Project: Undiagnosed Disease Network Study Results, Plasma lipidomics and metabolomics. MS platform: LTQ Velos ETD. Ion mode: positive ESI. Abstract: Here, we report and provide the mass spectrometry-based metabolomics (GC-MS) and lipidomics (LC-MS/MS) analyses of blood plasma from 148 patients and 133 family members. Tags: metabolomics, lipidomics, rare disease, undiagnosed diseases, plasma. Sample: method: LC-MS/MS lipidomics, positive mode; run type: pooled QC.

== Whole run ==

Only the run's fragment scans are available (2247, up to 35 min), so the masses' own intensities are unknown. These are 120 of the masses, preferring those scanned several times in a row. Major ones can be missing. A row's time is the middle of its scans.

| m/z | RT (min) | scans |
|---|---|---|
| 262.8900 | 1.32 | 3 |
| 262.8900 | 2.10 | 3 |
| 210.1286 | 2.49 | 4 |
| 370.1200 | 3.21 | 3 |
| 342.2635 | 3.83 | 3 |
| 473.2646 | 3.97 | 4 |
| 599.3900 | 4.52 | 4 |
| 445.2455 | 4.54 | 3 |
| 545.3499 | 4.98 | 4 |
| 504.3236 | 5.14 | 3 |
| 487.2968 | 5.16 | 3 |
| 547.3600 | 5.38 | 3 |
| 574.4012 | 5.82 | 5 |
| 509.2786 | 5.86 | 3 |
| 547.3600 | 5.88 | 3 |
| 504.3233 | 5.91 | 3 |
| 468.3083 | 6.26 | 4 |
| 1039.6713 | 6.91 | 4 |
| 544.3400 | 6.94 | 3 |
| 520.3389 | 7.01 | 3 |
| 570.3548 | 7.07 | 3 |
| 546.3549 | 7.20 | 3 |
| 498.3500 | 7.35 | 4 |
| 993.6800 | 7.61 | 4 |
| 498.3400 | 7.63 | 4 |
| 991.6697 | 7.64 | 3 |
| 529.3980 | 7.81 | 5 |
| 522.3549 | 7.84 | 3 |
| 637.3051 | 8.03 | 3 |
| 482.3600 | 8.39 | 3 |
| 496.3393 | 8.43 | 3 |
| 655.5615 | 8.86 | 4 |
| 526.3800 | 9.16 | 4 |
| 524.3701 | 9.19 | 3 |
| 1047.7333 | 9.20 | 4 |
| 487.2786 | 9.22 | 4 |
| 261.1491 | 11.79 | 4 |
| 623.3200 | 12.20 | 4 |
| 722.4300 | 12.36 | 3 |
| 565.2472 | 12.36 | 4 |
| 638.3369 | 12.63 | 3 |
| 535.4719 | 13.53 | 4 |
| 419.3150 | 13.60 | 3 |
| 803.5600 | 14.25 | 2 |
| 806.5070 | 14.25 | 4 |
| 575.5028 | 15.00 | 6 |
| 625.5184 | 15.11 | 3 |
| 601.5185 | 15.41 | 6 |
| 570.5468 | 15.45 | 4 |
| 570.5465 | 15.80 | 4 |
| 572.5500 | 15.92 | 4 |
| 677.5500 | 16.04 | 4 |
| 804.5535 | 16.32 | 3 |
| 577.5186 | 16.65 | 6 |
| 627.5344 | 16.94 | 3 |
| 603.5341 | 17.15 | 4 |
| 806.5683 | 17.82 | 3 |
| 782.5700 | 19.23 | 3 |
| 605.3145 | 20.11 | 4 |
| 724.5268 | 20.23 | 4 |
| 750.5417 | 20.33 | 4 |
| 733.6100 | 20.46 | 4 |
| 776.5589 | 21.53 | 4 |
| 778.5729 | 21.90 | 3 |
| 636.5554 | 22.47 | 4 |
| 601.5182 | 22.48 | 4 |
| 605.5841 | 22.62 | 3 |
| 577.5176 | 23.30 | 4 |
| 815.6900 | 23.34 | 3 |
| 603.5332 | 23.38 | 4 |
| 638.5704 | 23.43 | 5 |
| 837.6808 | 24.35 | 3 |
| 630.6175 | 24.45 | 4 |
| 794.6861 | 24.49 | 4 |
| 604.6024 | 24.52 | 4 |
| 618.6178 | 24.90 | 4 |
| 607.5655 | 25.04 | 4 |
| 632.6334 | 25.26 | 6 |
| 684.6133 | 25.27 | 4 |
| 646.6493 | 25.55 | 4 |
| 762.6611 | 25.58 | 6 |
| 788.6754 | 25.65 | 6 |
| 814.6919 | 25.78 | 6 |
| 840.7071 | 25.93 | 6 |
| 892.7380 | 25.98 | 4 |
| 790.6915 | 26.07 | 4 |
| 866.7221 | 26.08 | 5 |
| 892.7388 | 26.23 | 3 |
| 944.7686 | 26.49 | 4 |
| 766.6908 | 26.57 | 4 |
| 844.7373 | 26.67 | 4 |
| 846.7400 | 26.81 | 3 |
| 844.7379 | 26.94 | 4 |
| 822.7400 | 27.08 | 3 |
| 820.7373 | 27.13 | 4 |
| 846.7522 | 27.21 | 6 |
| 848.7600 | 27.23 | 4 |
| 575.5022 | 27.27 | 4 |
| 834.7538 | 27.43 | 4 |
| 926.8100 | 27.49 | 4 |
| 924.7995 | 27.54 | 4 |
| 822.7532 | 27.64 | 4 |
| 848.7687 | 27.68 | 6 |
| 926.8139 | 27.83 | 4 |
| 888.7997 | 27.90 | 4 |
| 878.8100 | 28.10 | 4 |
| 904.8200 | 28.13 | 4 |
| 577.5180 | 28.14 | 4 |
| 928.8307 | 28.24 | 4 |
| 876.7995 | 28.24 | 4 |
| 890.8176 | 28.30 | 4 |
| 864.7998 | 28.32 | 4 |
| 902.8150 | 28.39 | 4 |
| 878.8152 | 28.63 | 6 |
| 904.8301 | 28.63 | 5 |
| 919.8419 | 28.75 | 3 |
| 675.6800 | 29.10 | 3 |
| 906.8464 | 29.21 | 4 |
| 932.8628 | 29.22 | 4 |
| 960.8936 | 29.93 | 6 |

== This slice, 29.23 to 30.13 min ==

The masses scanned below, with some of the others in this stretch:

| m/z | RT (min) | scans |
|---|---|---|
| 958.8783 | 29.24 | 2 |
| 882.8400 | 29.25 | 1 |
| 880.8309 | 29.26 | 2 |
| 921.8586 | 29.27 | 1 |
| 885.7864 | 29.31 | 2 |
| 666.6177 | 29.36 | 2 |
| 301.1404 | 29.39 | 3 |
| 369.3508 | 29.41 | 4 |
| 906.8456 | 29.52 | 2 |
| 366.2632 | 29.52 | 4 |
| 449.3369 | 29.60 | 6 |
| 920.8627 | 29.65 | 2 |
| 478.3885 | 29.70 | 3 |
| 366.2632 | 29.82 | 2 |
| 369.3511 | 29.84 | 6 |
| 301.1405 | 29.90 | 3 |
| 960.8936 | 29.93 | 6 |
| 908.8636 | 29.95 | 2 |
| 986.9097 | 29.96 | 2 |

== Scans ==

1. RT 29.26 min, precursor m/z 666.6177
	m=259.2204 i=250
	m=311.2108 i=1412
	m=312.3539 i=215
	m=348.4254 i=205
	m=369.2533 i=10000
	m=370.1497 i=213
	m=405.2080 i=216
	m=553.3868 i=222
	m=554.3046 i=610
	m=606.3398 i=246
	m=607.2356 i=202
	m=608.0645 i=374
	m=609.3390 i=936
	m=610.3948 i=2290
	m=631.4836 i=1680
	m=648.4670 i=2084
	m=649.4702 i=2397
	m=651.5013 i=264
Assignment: Best ion formula, uncertain: C45H80NO2+. A better scan would help confirm this. Some main peaks are unassigned, so the spectrum may be mixed.

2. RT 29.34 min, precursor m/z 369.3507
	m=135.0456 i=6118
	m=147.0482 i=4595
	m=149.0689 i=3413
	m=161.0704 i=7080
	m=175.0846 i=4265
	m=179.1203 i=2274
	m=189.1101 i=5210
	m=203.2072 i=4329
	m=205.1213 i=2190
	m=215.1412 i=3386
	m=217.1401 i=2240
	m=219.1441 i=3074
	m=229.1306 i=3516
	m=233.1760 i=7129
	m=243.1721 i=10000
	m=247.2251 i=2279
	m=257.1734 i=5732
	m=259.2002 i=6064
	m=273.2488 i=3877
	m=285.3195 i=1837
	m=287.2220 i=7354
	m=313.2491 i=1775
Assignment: Composition C27H45+; not identified further. A better scan would help confirm this. Some main peaks are unassigned, so the spectrum may be mixed.

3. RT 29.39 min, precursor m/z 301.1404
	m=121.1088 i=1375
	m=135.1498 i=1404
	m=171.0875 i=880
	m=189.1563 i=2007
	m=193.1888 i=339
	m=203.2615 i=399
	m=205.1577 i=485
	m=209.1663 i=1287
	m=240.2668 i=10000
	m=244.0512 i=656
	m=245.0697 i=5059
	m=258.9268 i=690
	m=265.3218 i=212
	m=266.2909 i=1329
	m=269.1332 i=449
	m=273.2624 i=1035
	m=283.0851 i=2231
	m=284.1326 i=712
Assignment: Best ion formula, uncertain: C16H22NaO4+. A better scan would help confirm this. Some main peaks are unassigned, so the spectrum may be mixed.

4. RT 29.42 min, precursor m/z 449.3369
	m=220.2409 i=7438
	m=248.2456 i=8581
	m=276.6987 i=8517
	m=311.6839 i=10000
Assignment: Best ion formula, uncertain: C26H45N2O4+. A better scan would help confirm this.

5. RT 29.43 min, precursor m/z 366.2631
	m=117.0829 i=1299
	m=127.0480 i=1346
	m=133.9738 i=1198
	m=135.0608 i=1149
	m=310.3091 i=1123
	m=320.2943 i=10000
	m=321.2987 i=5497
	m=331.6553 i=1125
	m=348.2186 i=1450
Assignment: Best ion formula, uncertain: C21H36NO4+. A better scan would help confirm this.

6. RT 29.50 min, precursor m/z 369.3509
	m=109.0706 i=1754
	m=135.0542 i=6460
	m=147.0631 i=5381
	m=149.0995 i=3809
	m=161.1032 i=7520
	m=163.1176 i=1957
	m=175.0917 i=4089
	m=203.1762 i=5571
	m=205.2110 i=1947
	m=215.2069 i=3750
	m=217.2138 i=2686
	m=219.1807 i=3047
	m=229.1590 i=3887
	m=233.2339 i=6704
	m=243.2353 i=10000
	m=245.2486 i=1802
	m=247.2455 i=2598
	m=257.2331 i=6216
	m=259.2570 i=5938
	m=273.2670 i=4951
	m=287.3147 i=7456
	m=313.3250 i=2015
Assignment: Best ion formula, uncertain: C27H45+. A better scan would help confirm this. Some main peaks are unassigned, so the spectrum may be mixed.

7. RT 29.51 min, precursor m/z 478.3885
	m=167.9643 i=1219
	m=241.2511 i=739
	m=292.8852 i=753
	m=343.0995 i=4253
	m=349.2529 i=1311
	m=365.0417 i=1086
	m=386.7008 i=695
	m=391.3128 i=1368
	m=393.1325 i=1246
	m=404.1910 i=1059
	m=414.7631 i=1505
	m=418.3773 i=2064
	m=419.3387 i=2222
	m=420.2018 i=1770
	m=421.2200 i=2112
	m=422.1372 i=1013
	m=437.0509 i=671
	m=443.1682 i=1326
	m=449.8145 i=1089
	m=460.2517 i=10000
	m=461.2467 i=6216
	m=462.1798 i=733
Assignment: Best ion formula, uncertain: C29H52NO4+. A better scan would help confirm this. Some main peaks are unassigned, so the spectrum may be mixed.

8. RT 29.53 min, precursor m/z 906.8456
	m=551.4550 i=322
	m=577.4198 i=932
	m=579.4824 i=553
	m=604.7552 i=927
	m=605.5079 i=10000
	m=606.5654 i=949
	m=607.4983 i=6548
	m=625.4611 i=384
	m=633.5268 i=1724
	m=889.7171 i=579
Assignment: Best ion formula, uncertain: C57H112NO6+. A better scan would help confirm this. Some main peaks are unassigned, so the spectrum may be mixed.

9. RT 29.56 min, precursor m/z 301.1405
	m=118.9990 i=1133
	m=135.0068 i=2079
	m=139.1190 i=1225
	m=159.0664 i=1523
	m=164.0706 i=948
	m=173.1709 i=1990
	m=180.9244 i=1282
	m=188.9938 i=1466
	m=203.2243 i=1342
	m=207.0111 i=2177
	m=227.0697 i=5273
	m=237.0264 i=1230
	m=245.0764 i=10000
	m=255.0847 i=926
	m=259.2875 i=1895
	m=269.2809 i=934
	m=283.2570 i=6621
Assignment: Best ion formula, uncertain: C16H22NaO4+. A better scan would help confirm this. Some main peaks are unassigned, so the spectrum may be mixed.

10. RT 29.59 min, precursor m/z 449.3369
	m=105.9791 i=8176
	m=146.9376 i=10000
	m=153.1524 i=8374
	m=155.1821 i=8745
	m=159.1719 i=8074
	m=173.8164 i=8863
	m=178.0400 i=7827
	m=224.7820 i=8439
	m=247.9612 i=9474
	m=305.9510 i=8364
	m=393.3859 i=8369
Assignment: Best ion formula, uncertain: C26H45N2O4+. A better scan would help confirm this.

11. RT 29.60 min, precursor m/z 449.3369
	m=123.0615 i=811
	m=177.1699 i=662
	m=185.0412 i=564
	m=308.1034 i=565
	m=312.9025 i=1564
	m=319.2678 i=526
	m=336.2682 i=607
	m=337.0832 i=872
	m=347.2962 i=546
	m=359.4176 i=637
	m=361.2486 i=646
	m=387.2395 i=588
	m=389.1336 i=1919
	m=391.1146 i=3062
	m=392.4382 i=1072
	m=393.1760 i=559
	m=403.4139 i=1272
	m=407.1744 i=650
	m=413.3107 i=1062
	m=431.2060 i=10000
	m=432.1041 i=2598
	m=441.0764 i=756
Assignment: Best ion formula, uncertain: C26H45N2O4+. A better scan would help confirm this. Some main peaks are unassigned, so the spectrum may be mixed.

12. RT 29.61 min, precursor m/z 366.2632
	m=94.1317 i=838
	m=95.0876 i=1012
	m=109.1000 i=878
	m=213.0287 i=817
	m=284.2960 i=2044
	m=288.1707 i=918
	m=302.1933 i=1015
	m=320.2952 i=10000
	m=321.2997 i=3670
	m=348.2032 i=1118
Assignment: Best ion formula, uncertain: C21H36NO4+. A better scan would help confirm this.

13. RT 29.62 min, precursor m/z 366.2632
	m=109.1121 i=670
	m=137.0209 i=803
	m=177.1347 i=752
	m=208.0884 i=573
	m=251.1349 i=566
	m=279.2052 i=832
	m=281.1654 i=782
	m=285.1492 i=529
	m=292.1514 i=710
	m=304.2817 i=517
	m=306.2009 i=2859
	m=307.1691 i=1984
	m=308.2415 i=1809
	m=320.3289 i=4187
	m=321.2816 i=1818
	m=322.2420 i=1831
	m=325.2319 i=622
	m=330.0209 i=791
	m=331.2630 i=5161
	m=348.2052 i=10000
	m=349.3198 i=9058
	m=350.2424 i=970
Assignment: Composition C21H36NO4+; not identified further. A better scan would help confirm this. Some main peaks are unassigned, so the spectrum may be mixed.

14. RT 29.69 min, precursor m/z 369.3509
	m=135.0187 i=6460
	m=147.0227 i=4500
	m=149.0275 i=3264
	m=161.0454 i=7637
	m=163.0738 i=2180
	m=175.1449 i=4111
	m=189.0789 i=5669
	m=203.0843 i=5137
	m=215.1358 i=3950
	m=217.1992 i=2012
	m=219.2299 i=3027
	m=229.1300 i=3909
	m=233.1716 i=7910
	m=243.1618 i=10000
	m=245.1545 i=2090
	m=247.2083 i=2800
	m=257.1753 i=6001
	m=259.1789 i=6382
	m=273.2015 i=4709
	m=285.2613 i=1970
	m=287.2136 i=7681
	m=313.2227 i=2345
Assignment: Composition C27H45+; not identified further. A better scan would help confirm this. Some main peaks are unassigned, so the spectrum may be mixed.

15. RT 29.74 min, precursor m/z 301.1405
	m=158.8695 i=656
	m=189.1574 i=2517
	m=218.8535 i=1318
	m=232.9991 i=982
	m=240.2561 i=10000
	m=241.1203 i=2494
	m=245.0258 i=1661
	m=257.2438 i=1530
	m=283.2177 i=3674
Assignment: Best ion formula, uncertain: C16H22NaO4+. A better scan would help confirm this. Some main peaks are unassigned, so the spectrum may be mixed.

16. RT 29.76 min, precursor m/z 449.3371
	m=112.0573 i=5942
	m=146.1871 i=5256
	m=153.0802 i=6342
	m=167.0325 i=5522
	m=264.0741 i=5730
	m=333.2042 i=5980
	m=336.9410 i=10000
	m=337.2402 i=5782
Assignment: Best ion formula, uncertain: C26H45N2O4+. A better scan would help confirm this.

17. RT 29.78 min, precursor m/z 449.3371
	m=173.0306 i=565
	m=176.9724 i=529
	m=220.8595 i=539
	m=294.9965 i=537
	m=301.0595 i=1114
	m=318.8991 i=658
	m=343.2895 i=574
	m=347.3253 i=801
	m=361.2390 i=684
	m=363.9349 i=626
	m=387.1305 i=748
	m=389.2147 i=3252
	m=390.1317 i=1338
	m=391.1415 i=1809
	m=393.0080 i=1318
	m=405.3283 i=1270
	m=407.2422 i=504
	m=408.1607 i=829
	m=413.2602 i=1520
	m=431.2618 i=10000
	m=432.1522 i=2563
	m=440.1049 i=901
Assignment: Best ion formula, uncertain: C26H45N2O4+. A better scan would help confirm this. Some main peaks are unassigned, so the spectrum may be mixed.

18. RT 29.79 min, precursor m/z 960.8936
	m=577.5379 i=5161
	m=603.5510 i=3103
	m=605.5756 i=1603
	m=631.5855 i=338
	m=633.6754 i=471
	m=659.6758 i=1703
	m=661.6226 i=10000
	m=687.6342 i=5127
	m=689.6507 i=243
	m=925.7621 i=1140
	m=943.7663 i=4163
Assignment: Composition C61H118NO6+; not identified further.

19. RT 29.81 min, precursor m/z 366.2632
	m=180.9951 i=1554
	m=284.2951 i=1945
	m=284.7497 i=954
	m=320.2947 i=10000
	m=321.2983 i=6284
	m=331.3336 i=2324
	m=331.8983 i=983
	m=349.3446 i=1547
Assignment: Best ion formula, uncertain: C21H36NO4+. A better scan would help confirm this.

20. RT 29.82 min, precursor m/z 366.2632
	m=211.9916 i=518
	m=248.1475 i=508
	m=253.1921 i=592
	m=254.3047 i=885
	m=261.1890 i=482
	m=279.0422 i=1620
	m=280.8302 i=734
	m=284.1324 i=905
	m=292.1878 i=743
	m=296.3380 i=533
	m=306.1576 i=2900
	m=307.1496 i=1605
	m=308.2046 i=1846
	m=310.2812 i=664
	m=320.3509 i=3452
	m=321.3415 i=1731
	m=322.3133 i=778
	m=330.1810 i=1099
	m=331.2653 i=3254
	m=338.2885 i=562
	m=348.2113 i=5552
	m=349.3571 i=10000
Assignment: Best ion formula, uncertain: C21H36NO4+. A better scan would help confirm this. Some main peaks are unassigned, so the spectrum may be mixed.

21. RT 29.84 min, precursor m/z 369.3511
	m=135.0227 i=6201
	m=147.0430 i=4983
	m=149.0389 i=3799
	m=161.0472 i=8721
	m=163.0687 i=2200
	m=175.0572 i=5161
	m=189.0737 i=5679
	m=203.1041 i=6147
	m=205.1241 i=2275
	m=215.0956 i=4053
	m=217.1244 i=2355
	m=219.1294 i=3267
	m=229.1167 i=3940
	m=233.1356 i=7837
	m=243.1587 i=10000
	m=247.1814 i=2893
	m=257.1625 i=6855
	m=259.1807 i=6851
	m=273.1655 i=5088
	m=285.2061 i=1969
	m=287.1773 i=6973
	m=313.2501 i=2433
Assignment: Composition C27H45+; not identified further. A better scan would help confirm this. Some main peaks are unassigned, so the spectrum may be mixed.

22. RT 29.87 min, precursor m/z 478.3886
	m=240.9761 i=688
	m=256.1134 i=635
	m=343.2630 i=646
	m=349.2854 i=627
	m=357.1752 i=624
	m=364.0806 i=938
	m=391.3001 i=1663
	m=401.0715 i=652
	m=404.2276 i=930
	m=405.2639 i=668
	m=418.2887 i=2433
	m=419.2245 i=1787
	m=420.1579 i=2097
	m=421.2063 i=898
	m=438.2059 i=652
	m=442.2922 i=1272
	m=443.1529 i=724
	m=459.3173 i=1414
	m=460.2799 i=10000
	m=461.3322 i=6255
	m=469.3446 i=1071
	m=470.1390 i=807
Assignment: Best ion formula, uncertain: C29H52NO4+. Some main peaks are unassigned, so the spectrum may be mixed.

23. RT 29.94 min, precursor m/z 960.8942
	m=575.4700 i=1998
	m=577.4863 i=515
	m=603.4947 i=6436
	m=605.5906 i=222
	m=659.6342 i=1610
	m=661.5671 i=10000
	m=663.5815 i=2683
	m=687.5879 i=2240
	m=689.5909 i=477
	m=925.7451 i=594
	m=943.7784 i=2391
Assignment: Composition C61H118NO6+; not identified further. Likely class: Glycerolipids. A better scan would help confirm this.
Fragment ions: m/z 659.6342 C44H83O3+; m/z 661.5671 C41H75NO5+•; m/z 663.5815 C41H77NO5+•

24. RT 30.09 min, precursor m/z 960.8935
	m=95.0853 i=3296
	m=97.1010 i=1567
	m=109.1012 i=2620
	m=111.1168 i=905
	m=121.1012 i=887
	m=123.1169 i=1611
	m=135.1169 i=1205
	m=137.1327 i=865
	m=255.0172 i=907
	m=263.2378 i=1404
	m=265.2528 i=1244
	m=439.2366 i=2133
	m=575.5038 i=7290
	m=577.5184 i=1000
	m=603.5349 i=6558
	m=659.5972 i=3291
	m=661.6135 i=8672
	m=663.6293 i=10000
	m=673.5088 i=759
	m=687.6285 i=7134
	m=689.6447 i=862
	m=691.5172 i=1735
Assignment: Composition C61H118NO6+; not identified further. Likely class: Glycerolipids.
Fragment ions: m/z 95.0853 C7H11+; m/z 97.1010 C7H13+; m/z 109.1012 C8H13+; m/z 111.1168 C8H15+; m/z 121.1012 C9H13+; m/z 123.1169 C9H15+; m/z 135.1169 C10H15+; m/z 137.1327 C10H17+; m/z 263.2378 C18H31O+; m/z 265.2528 C18H33O+; m/z 575.5038 C37H67O4+; m/z 577.5184 C37H69O4+; m/z 603.5349 C39H71O4+; m/z 659.5972 C43H79O4+; m/z 661.6135 C43H81O4+; m/z 663.6293 C43H83O4+; m/z 687.6285 C45H83O4+; m/z 689.6447 C45H85O4+

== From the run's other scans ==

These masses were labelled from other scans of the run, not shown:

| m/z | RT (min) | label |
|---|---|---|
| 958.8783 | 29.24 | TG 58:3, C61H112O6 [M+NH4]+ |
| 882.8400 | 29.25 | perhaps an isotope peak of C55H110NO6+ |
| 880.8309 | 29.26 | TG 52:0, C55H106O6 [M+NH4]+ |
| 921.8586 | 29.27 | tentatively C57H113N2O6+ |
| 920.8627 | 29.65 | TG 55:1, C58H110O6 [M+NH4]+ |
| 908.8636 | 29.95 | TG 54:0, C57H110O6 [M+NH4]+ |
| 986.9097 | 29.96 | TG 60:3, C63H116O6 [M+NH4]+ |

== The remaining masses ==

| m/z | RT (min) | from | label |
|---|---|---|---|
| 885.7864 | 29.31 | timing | probably [M+Na]+ of the molecule that gives 880.8309 (TG 52:0) |
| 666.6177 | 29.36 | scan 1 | tentatively C45H80NO2+ (the spectrum may be mixed) |
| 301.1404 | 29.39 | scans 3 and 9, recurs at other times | tentatively C16H22NaO4+ (the spectrum may be mixed) (perhaps background, or a peak's tail) |
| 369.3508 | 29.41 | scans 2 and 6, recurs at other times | probably C27H45+ (the spectrum may be mixed) (perhaps background, or a peak's tail) |
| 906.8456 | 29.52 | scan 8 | tentatively C57H112NO6+ (the spectrum may be mixed) |
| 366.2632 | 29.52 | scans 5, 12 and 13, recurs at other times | tentatively C21H36NO4+ (perhaps background, or a peak's tail) |
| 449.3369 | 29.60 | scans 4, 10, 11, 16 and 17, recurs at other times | tentatively C26H45N2O4+ (perhaps background, or a peak's tail) |
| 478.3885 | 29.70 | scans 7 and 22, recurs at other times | tentatively C29H52NO4+ (the spectrum may be mixed) (perhaps background, or a peak's tail) |
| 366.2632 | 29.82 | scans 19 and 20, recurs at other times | tentatively C21H36NO4+ (perhaps background, or a peak's tail) |
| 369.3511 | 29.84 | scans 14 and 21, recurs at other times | probably C27H45+ (the spectrum may be mixed) (perhaps background, or a peak's tail) |
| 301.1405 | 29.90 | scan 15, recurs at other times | tentatively C16H22NaO4+ (the spectrum may be mixed) (perhaps background, or a peak's tail) |
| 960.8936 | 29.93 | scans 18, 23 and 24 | probably C61H118NO6+ |

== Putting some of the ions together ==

- At 29.26 min, 2 masses probably come from one molecule, TG 52:0 (C55H106O6): 880.8309 [M+NH4]+ and 885.7864 [M+Na]+.